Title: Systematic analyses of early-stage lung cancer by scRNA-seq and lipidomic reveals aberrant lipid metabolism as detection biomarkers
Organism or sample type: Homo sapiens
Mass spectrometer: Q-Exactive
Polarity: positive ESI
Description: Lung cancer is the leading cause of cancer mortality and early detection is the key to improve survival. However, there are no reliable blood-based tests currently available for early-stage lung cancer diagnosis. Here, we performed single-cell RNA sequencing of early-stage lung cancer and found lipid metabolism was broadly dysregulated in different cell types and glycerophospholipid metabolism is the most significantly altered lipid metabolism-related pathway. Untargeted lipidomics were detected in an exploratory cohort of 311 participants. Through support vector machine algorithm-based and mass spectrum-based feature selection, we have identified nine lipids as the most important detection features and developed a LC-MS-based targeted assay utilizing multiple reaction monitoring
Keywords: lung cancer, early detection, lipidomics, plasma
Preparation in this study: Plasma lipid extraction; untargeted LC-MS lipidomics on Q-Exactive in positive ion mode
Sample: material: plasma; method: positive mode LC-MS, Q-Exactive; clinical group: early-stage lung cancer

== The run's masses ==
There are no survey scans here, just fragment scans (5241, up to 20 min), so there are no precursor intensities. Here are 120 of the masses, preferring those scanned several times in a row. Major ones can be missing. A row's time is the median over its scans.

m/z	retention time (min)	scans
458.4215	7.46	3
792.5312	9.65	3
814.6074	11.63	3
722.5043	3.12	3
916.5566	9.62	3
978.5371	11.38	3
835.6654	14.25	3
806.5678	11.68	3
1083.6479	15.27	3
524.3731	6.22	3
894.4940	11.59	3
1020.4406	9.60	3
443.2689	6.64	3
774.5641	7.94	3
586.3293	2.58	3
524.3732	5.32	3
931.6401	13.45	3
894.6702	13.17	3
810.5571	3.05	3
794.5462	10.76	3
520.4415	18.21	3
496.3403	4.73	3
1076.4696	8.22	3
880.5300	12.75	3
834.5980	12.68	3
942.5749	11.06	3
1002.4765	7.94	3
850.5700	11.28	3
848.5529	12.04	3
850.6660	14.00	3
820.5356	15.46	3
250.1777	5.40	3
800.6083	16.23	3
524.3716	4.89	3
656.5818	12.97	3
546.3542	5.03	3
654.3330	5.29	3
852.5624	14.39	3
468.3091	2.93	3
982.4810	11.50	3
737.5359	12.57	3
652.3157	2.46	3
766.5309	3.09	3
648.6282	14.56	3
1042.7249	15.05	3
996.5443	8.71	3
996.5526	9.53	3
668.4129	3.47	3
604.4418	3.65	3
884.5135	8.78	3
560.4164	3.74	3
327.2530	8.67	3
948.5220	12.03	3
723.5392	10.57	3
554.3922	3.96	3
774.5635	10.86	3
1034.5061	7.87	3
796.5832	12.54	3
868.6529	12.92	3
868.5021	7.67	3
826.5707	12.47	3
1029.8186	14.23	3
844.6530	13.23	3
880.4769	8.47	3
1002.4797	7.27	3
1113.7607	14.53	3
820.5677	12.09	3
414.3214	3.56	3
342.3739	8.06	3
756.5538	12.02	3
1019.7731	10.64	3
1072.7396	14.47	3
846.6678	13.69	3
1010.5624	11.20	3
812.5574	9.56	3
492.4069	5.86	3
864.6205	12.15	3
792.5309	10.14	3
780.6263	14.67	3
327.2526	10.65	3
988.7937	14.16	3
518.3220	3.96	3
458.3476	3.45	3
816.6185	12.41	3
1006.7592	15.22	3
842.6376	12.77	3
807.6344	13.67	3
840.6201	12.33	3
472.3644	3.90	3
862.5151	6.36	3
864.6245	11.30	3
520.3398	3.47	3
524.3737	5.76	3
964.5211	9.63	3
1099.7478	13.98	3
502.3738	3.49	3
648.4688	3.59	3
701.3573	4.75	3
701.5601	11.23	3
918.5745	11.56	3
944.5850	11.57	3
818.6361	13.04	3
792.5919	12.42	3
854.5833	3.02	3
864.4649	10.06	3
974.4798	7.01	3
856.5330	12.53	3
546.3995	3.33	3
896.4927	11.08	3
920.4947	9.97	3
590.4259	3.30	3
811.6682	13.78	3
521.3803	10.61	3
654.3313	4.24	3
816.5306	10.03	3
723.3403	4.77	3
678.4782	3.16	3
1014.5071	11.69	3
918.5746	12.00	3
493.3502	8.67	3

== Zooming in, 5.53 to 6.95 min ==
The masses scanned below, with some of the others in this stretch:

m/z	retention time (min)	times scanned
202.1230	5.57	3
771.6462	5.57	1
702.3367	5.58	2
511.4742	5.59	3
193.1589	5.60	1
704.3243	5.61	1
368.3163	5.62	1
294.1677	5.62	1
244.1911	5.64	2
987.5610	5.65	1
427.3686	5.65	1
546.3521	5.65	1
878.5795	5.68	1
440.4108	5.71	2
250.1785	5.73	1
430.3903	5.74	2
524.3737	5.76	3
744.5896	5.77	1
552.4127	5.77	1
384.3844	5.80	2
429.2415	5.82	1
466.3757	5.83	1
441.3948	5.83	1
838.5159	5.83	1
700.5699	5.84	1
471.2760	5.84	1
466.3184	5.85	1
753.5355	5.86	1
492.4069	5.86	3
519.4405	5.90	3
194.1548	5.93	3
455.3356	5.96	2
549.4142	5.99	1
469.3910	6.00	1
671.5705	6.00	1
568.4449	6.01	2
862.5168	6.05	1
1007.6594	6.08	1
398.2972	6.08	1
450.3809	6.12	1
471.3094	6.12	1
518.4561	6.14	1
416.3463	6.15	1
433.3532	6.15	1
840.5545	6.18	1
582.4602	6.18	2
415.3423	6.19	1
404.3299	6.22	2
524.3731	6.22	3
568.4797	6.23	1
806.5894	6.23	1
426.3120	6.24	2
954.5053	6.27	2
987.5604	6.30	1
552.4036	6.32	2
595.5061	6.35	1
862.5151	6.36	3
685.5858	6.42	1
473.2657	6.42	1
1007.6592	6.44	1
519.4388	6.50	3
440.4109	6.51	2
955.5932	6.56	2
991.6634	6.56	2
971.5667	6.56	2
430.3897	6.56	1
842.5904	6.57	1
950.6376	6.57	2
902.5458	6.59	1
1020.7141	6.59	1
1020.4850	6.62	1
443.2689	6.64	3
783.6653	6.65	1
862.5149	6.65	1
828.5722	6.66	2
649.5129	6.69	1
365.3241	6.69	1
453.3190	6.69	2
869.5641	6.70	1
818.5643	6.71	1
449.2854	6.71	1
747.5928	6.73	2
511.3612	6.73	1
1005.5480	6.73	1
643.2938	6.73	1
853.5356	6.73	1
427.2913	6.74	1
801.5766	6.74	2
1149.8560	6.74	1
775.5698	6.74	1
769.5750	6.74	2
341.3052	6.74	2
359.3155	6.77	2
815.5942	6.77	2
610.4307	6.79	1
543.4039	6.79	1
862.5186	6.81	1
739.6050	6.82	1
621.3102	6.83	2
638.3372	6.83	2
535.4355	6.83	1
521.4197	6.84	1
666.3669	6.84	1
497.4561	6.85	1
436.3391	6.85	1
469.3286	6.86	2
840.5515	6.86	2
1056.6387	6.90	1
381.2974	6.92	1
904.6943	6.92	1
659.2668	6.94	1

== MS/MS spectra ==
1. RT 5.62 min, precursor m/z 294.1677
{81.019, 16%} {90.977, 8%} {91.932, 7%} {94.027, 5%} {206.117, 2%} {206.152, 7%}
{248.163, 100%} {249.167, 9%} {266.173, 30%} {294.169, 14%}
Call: Best ion formula, uncertain: C14H25NNaO4+. Confidence 0.53.
Fragment ions:
  94.027 = C3H5NNaO+
  206.152 = C11H21NNaO+ loss of C3H4O3
  248.163 = C13H23NNaO2+ loss of CH2O2
  266.173 = C13H25NNaO3+ loss of CO
  294.169 = precursor

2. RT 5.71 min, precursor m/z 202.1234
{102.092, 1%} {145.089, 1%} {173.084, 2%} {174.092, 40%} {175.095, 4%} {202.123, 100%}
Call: Tentatively 6-ethoxy-2,4-dimethylquinoline, CCOc1ccc2nc(C)cc(C)c2c1 (C13H15NO, [M+H]+). Confidence 0.67.
Fragment ions:
  174.092 = C11H12NO+ loss of C2H4
  202.123 = precursor
Chance of each structure for C13H15NO [M+H]+:
  6-ethoxy-2,4-dimethylquinoline, CCOc1ccc2nc(C)cc(C)c2c1 (0.67)
  none of these (0.33)

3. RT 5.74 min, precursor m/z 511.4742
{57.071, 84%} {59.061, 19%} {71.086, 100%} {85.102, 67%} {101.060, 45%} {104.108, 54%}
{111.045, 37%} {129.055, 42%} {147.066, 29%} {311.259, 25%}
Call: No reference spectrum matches. No confident formula. By mass alone: 104.108 C5H14NO+, 85.102 C6H13+, 71.086 C5H11+, 59.061 C2H7N2+, 57.071 C4H9+.

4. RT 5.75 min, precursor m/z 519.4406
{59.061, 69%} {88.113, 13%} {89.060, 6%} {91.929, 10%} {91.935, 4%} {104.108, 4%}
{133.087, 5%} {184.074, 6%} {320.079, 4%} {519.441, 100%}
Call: Composition C31H60NaO4+; not identified further. This ion alone may not settle the call.

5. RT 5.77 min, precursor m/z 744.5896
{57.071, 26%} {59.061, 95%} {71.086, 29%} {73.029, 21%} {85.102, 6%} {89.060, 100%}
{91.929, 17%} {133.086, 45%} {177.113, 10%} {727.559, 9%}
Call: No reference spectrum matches. No confident formula. By mass alone: 89.060 C4H9O2+, 85.102 C6H13+, 73.029 C3H5O2+, 71.086 C5H11+, 59.061 C2H7N2+, 57.071 C4H9+.

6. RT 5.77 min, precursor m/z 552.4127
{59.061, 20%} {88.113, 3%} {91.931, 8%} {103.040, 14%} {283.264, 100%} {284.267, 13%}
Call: [M+NH4]+ of C28H54O9; probably CCCCCCCCCCCCCCCC(=O)OCCOCCOCCOCCOCCOCC(=O)O or a near isomer. Confidence 0.72.
Fragment ions:
  103.040 = C4H7O3+
  283.264 = C18H35O2+

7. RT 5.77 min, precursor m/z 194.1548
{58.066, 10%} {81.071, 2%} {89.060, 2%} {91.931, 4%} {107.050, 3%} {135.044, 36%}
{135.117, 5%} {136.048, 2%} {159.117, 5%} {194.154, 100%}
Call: Ion C12H20NO+, likely [M+H]+ of C12H19NO; structure open.

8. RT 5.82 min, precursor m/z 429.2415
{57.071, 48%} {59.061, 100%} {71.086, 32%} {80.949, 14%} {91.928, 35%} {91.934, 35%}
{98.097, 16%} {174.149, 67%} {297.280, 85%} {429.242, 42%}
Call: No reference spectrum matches. Candidate ion formulas, none certain: C21H37N2O5S+, score 0.19. By mass alone: 98.097 C6H12N+, 71.086 C5H11+, 59.061 C2H7N2+, 57.071 C4H9+.

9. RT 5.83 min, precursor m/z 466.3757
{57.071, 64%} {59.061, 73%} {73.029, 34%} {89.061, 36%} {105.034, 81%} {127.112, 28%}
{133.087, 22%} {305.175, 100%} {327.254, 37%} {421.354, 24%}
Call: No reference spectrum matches. No confident formula. By mass alone: 89.061 C4H9O2+, 73.029 C3H5O2+, 59.061 C2H7N2+, 57.071 C4H9+.

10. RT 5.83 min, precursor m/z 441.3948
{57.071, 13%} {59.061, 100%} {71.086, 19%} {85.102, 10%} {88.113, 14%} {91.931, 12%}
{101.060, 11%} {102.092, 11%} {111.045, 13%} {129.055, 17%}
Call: Ion C27H53O4+, likely [M+H]+ of C27H52O4; structure open. Some main peaks are unassigned, so the spectrum may be mixed.

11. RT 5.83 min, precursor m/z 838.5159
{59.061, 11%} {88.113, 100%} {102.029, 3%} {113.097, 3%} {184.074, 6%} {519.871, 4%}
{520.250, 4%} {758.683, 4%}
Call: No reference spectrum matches. No confident formula. By mass alone: 88.113 C5H14N+, 59.061 C2H7N2+.

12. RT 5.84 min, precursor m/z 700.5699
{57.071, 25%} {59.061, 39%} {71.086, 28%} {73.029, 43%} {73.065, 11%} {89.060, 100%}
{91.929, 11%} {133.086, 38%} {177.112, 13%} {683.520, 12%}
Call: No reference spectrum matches. No confident formula. By mass alone: 89.060 C4H9O2+, 73.029 C3H5O2+, 71.086 C5H11+, 59.061 C2H7N2+, 57.071 C4H9+.

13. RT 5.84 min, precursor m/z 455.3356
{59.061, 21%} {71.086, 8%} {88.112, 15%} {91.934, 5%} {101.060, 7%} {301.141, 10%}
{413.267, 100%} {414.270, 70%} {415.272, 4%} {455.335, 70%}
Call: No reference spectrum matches. No confident formula. By mass alone: 88.112 C5H14N+, 71.086 C5H11+, 59.061 C2H7N2+.

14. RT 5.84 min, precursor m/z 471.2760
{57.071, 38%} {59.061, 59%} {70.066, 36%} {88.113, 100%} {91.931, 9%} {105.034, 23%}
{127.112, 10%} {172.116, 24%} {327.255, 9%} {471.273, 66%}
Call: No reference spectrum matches. No confident formula. By mass alone: 88.113 C5H14N+, 70.066 C4H8N+, 59.061 C2H7N2+, 57.071 C4H9+.

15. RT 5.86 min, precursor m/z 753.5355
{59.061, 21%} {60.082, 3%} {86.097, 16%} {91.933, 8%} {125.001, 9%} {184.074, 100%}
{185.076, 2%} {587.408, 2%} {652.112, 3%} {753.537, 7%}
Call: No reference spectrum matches. No confident formula. By mass alone: 86.097 C5H12N+, 59.061 C2H7N2+.

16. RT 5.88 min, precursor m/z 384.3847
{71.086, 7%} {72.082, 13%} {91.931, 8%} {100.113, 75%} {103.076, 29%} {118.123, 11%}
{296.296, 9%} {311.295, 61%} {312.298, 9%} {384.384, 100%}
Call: Tentatively Diethylaminoethyl stearate, CCCCCCCCCCCCCCCCCC(=O)OCCN(CC)CC or a related isomer (C24H49NO2, [M+H]+). Confidence 0.59. Likely class: Fatty Acyls.
Fragment ions:
  71.086 = C5H11+
  72.082 = C4H10N+
  100.113 = C6H14N+
  103.076 = C5H11O2+
  118.123 = C6H16NO+
  296.296 = C19H38NO+ loss of C5H12O
  311.295 = C20H39O2+ loss of C4H11N
  384.384 = precursor

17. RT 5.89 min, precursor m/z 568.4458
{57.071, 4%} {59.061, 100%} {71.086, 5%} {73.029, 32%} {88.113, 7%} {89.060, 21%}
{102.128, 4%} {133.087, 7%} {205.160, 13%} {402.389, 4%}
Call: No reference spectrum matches. Candidate ion formulas, none certain: C35H58N3O3+, score 0.08. By mass alone: 89.060 C4H9O2+, 88.113 C5H14N+, 73.029 C3H5O2+, 59.061 C2H7N2+.

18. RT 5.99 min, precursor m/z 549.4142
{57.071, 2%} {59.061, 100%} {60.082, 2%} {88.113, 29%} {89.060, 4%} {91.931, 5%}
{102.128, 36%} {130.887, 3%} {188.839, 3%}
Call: Best ion formula, uncertain: C28H57N2O8+. This ion alone may not settle the call. Confidence 0.74.
Fragment ions:
  59.061 = C2H7N2+
  88.113 = C5H14N+
  102.128 = C6H16N+

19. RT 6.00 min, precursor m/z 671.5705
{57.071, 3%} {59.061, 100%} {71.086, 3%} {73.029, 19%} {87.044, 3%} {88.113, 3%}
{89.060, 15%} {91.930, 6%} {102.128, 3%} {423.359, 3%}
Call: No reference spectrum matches. No confident formula. By mass alone: 89.060 C4H9O2+, 73.029 C3H5O2+, 59.061 C2H7N2+.

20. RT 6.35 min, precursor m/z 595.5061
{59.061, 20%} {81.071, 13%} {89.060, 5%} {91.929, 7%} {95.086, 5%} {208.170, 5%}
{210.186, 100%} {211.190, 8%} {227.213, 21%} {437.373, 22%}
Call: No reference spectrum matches. Candidate ion formulas, none certain: C35H67N2O5+, score 0.17. By mass alone: 95.086 C7H11+, 89.060 C4H9O2+, 81.071 C6H9+, 59.061 C2H7N2+.

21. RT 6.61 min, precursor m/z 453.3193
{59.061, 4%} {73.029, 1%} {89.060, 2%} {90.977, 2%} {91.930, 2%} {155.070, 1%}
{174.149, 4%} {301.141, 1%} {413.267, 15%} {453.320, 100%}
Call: Best ion formula, uncertain: C24H46NaO6+. This scan alone may not settle the call.

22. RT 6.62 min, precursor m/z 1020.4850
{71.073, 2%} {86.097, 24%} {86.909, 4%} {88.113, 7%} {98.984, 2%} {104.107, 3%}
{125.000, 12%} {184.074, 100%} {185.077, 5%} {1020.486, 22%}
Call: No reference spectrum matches. No confident formula. By mass alone: 88.113 C5H14N+, 86.097 C5H12N+.

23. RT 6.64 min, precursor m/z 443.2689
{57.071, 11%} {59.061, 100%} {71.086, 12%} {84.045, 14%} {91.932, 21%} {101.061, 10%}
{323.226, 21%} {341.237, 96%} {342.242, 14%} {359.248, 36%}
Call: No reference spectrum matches. Candidate ion formulas, none certain: C21H39N4O4S+, score 0.23. By mass alone: 84.045 C4H6NO+, 71.086 C5H11+, 59.061 C2H7N2+, 57.071 C4H9+.

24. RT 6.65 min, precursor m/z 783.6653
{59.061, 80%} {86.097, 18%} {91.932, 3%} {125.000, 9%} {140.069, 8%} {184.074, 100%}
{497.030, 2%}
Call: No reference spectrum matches. No confident formula. By mass alone: 86.097 C5H12N+, 59.061 C2H7N2+.

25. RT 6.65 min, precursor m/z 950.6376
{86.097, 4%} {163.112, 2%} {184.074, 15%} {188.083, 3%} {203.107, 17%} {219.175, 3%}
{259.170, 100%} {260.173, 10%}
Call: Best ion formula, uncertain: C56H88NO11+. Confidence 0.51.
Fragment ions:
  203.107 = C13H15O2+
  259.170 = C17H23O2+

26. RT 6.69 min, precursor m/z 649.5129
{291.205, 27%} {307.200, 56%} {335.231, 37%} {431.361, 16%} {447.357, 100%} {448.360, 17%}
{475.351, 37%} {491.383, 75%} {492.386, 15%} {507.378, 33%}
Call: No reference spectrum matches. No confident formula.

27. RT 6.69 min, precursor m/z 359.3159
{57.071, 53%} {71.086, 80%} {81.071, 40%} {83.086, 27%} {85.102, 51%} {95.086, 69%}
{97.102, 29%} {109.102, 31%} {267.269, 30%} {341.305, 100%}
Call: MG 18:0, C21H42O4, [M+H]+ (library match).
Fragment ions:
  57.071 = C4H9+
  71.086 = C5H11+
  81.071 = C6H9+
  83.086 = C6H11+
  85.102 = C6H13+
  95.086 = C7H11+
  97.102 = C7H13+
  109.102 = C8H13+
  267.269 = C18H35O+ loss of C3H8O3
  341.305 = C21H41O3+ loss of H2O

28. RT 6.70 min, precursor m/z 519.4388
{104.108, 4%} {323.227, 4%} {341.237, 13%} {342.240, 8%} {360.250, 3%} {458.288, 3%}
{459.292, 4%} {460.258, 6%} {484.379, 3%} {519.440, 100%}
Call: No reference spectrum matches. No confident formula. By mass alone: 104.108 C5H14NO+.

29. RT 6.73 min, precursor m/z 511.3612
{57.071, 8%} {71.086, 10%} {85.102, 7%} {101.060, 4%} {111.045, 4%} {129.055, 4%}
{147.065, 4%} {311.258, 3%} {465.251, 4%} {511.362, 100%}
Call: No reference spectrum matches. Candidate ion formulas, none certain: C29H51O7+, score 0.22; C27H52NaO7+, score 0.20. By mass alone: 85.102 C6H13+, 71.086 C5H11+, 57.071 C4H9+.

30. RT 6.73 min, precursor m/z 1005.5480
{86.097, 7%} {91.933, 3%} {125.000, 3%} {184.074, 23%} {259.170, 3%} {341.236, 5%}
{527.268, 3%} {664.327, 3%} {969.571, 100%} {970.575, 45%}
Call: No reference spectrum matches. No confident formula. Neutral losses: HCl to 969.571. By mass alone: 86.097 C5H12N+.

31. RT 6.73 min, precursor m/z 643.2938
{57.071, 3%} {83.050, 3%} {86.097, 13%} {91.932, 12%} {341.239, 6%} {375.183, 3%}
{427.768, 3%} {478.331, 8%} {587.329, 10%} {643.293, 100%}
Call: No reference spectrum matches. No confident formula. By mass alone: 86.097 C5H12N+, 57.071 C4H9+.

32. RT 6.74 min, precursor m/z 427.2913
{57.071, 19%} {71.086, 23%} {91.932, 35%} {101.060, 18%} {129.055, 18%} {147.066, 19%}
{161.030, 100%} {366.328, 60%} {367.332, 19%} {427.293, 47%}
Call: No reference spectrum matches. No confident formula. By mass alone: 71.086 C5H11+, 57.071 C4H9+.

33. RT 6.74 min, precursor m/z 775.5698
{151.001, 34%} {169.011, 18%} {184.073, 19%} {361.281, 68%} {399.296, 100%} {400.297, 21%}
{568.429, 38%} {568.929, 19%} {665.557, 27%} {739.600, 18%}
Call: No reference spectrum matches. No confident formula. Neutral losses: HCl to 739.600.

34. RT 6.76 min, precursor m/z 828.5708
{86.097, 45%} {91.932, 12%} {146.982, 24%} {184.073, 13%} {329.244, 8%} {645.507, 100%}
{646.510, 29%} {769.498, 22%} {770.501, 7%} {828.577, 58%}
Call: Tentatively the lipid PC 35:1;O2 (C43H84NO10P, [M+Na]+). Confidence 0.57.
Fragment ions:
  86.097 = C5H12N+
  146.982 = C2H5NaO4P+
  769.498 = C40H75NaO10P+ loss of C3H9N
  828.577 = precursor

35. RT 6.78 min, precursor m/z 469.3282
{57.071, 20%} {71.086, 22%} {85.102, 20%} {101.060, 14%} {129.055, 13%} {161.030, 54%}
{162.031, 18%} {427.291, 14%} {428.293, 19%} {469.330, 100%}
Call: Best ion formula, uncertain: C28H46NaO4+. This ion alone may not settle the call. Confidence 0.68.
Fragment ions:
  57.071 = C4H9+
  71.086 = C5H11+
  85.102 = C6H13+
  101.060 = C5H9O2+
  129.055 = C6H9O3+
  428.293 = C25H41NaO4+•
  469.330 = precursor

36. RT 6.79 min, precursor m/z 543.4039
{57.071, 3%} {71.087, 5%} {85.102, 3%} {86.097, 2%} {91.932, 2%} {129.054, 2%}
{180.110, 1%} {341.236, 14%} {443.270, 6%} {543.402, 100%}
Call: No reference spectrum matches. No confident formula. By mass alone: 86.097 C5H12N+, 85.102 C6H13+, 71.087 C5H11+, 57.071 C4H9+.

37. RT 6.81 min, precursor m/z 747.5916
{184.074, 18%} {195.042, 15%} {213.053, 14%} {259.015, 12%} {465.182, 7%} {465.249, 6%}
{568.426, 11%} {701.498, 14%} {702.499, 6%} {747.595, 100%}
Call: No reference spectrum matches. No confident formula.

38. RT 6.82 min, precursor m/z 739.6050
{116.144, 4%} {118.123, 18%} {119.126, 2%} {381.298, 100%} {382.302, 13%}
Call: Comes out with scan 27, and the two masses fit one molecule, C21H42O4, as [M+H]+ there and [2M+Na]+ here. So this ion is probably C42H84NaO8+.
Fragment ions:
  381.298 = C21H42NaO4+

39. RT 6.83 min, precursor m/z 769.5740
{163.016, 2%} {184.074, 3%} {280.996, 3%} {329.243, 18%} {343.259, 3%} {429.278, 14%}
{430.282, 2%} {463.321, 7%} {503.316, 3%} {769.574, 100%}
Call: Tentatively the lipid PA 39:0 (C42H83O8P, [M+Na]+). This ion alone may not settle the call. Confidence 0.58.

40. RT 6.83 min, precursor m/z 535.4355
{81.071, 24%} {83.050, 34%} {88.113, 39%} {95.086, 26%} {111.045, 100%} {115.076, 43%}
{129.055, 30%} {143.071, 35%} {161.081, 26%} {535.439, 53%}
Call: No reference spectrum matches. No confident formula. By mass alone: 95.086 C7H11+, 88.113 C5H14N+, 81.071 C6H9+.

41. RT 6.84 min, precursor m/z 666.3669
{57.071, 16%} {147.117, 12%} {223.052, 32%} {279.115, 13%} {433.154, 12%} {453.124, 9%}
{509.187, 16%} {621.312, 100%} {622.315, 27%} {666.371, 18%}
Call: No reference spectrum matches. No confident formula. Neutral losses: C2H7N to 621.312. By mass alone: 57.071 C4H9+.

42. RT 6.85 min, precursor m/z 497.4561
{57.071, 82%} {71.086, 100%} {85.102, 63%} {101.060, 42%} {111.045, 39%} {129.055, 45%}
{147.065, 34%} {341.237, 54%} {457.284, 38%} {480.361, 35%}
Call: Best ion formula, uncertain: C31H61O4+. Confidence 0.87. Likely class: Fatty Acyls.
Fragment ions:
  57.071 = C4H9+
  71.086 = C5H11+
  85.102 = C6H13+
  101.060 = C5H9O2+
  111.045 = C6H7O2+
  129.055 = C6H9O3+
  147.065 = C6H11O4+

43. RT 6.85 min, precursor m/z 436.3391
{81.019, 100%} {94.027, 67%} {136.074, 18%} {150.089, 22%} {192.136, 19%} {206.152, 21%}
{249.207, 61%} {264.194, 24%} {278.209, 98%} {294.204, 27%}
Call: Best ion formula, uncertain: C26H46NO4+. This scan alone may not settle the call. Confidence 0.81.
Fragment ions:
  249.207 = C13H29O4+ loss of C13H17N

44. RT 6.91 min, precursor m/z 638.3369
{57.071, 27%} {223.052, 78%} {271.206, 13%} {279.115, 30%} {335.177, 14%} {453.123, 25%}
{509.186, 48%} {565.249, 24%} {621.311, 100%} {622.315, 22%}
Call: Tentatively CC(C)(C)c1ccc(OP2OCC3(CO2)COP(=O)(Oc2ccc(C(C)(C)C)cc2C(C)(C)C)OC3)c(C(C)(C)C)c1 (C33H50O7P2, [M+NH4]+). Confidence 0.55.
Fragment ions:
  57.071 = C4H9+
  271.206 = C19H27O+
  453.123 = C21H27O7P2+ loss of C12H27N
  509.186 = C25H35O7P2+ loss of C8H19N
  565.249 = C29H43O7P2+ loss of C4H11N
  621.311 = C33H51O7P2+ loss of NH3
Chance of each structure for C33H50O7P2 [M+NH4]+:
  CC(C)(C)c1ccc(OP2OCC3(CO2)COP(=O)(Oc2ccc(C(C)(C)C)cc2C(C)(C)C)OC3)c(C(C)(C)C)c1 (0.55)
  none of these (0.45)

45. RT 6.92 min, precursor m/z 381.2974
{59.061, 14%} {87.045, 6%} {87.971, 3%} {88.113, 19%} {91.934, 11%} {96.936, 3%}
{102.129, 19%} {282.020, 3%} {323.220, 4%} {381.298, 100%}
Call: Composition C21H42NaO4+; not identified further. This ion alone may not settle the call.

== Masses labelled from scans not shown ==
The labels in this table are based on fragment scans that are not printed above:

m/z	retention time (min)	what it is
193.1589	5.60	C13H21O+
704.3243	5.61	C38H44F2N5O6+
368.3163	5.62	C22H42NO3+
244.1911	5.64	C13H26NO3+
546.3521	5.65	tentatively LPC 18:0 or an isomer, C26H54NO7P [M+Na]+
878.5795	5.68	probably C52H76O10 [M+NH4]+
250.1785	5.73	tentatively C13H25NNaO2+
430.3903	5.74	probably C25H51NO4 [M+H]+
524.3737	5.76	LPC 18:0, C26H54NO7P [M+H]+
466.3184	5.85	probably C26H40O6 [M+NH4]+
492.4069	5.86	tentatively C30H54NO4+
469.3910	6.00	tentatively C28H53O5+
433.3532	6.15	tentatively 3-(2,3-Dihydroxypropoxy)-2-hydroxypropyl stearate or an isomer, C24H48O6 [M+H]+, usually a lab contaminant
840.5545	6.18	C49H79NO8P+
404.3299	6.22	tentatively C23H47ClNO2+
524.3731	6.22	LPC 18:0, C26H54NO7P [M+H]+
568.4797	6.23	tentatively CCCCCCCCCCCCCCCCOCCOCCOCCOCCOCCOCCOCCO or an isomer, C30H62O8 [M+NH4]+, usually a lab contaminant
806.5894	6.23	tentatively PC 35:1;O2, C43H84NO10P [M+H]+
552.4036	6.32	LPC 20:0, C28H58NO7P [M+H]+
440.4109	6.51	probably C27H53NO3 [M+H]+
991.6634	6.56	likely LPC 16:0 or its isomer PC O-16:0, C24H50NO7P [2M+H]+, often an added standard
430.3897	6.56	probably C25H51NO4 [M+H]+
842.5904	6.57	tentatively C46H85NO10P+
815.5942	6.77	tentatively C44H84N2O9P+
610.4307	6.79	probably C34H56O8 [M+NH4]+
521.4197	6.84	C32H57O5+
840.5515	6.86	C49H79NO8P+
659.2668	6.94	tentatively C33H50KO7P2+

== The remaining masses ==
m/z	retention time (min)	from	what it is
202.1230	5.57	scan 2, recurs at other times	tentatively 6-ethoxy-2,4-dimethylquinoline, C13H15NO [M+H]+ (perhaps background, or a peak's tail)
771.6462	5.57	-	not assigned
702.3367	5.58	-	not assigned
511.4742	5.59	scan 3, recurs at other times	not assigned (perhaps background, or a peak's tail)
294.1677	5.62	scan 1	tentatively C14H25NNaO4+
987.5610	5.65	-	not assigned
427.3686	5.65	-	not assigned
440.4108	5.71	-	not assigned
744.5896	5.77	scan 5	not assigned
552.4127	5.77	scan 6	likely CCCCCCCCCCCCCCCC(=O)OCCOCCOCCOCCOCCOCC(=O)O or an isomer, C28H54O9 [M+NH4]+, usually a lab contaminant
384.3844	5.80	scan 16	tentatively Diethylaminoethyl stearate or an isomer, C24H49NO2 [M+H]+, usually a lab contaminant
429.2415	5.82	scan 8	not assigned
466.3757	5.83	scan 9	not assigned
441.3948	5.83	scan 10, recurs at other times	probably C27H52O4 [M+H]+ (the spectrum may be mixed) (perhaps background, or a peak's tail)
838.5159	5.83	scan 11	not assigned
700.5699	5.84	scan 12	not assigned
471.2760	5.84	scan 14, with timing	probably [M+Na]+ of the molecule that gives 466.3184 (C26H40O6)
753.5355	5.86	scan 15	not assigned
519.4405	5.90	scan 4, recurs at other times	probably C31H60NaO4+ (perhaps background, or a peak's tail)
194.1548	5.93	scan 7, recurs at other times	probably C12H19NO [M+H]+ (perhaps background, or a peak's tail)
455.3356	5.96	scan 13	not assigned
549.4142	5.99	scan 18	tentatively C28H57N2O8+
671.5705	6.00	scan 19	not assigned
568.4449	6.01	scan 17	not assigned
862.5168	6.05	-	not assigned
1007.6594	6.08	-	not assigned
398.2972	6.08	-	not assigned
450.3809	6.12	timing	probably [M+NH4]+ of the molecule that gives 433.3532 (C24H48O6), usually a lab contaminant
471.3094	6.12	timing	probably [M+K]+ of the molecule that gives 433.3532 (C24H48O6), usually a lab contaminant
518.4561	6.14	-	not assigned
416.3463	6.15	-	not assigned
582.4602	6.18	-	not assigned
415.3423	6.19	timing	probably [M+H-H2O]+ of the molecule that gives 433.3532 (C24H48O6), usually a lab contaminant
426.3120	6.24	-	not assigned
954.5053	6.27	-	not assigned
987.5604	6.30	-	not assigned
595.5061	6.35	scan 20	not assigned
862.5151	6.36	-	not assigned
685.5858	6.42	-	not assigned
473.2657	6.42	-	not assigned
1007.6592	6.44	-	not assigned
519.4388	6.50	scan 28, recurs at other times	not assigned (perhaps background, or a peak's tail)
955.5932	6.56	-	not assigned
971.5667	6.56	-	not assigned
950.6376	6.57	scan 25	tentatively C56H88NO11+
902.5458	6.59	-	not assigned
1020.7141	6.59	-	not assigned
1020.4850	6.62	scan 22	not assigned
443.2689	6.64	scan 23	not assigned
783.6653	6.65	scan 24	not assigned
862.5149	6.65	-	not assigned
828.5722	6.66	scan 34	tentatively PC 35:1;O2, C43H84NO10P [M+Na]+
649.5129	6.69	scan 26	not assigned
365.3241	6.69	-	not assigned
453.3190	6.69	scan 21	tentatively C24H46NaO6+
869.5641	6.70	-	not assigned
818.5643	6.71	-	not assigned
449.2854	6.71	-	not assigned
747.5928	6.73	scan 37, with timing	probably [M+H]+ of the molecule that gives 769.5750 (tentatively PA 39:0)
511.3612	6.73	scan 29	not assigned
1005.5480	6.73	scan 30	not assigned
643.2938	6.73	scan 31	not assigned
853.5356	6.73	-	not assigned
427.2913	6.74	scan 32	not assigned
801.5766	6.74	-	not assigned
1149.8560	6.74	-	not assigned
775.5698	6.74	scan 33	not assigned
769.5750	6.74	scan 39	tentatively PA 39:0, C42H83O8P [M+Na]+
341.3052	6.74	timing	probably [M+H-H2O]+ of the molecule that gives 359.3155 (putatively MG 18:0)
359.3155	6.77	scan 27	putatively MG 18:0, C21H42O4 [M+H]+
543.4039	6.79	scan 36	not assigned
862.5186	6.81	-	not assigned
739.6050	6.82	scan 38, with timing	probably [2M+Na]+ of the molecule that gives 359.3155 (putatively MG 18:0)
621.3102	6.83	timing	probably [M+H]+ of the molecule that gives 638.3372 (C33H50O7P2), usually a lab contaminant
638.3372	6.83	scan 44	tentatively CC(C)(C)c1ccc(OP2OCC3(CO2)COP(=O)(Oc2ccc(C(C)(C)C)cc2C(C)(C)C)OC3)c(C(C)(C)C)c1, C33H50O7P2 [M+NH4]+, usually a lab contaminant
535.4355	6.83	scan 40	not assigned
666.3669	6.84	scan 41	not assigned
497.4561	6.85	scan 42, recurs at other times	tentatively C31H61O4+ (perhaps background, or a peak's tail)
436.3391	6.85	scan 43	tentatively C26H46NO4+
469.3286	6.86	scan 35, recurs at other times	tentatively C28H46NaO4+ (perhaps background, or a peak's tail)
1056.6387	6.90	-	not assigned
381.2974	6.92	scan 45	probably C21H42NaO4+
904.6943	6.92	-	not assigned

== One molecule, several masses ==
- At 5.85 min, 2 masses probably come from one molecule, C26H40O6: 466.3184 [M+NH4]+ and 471.2760 [M+Na]+.
- At 6.15 min, 4 masses probably come from one molecule, tentatively 3-(2,3-Dihydroxypropoxy)-2-hydroxypropyl stearate or an isomer (C24H48O6), usually a lab contaminant: 433.3532 [M+H]+, 450.3809 [M+NH4]+, 471.3094 [M+K]+ and 415.3423 [M+H-H2O]+.
- At 6.74 min, 2 masses probably come from one molecule, tentatively PA 39:0 (C42H83O8P): 769.5750 [M+Na]+ and 747.5928 [M+H]+.
- At 6.77 min, 3 masses probably come from one molecule, putatively MG 18:0 (C21H42O4): 359.3155 [M+H]+, 341.3052 [M+H-H2O]+ and 739.6050 [2M+Na]+.
- At 6.83 min, 2 masses probably come from one molecule, tentatively CC(C)(C)c1ccc(OP2OCC3(CO2)COP(=O)(Oc2ccc(C(C)(C)C)cc2C(C)(C)C)OC3)c(C(C)(C)C)c1 (C33H50O7P2), usually a lab contaminant: 638.3372 [M+NH4]+ and 621.3102 [M+H]+.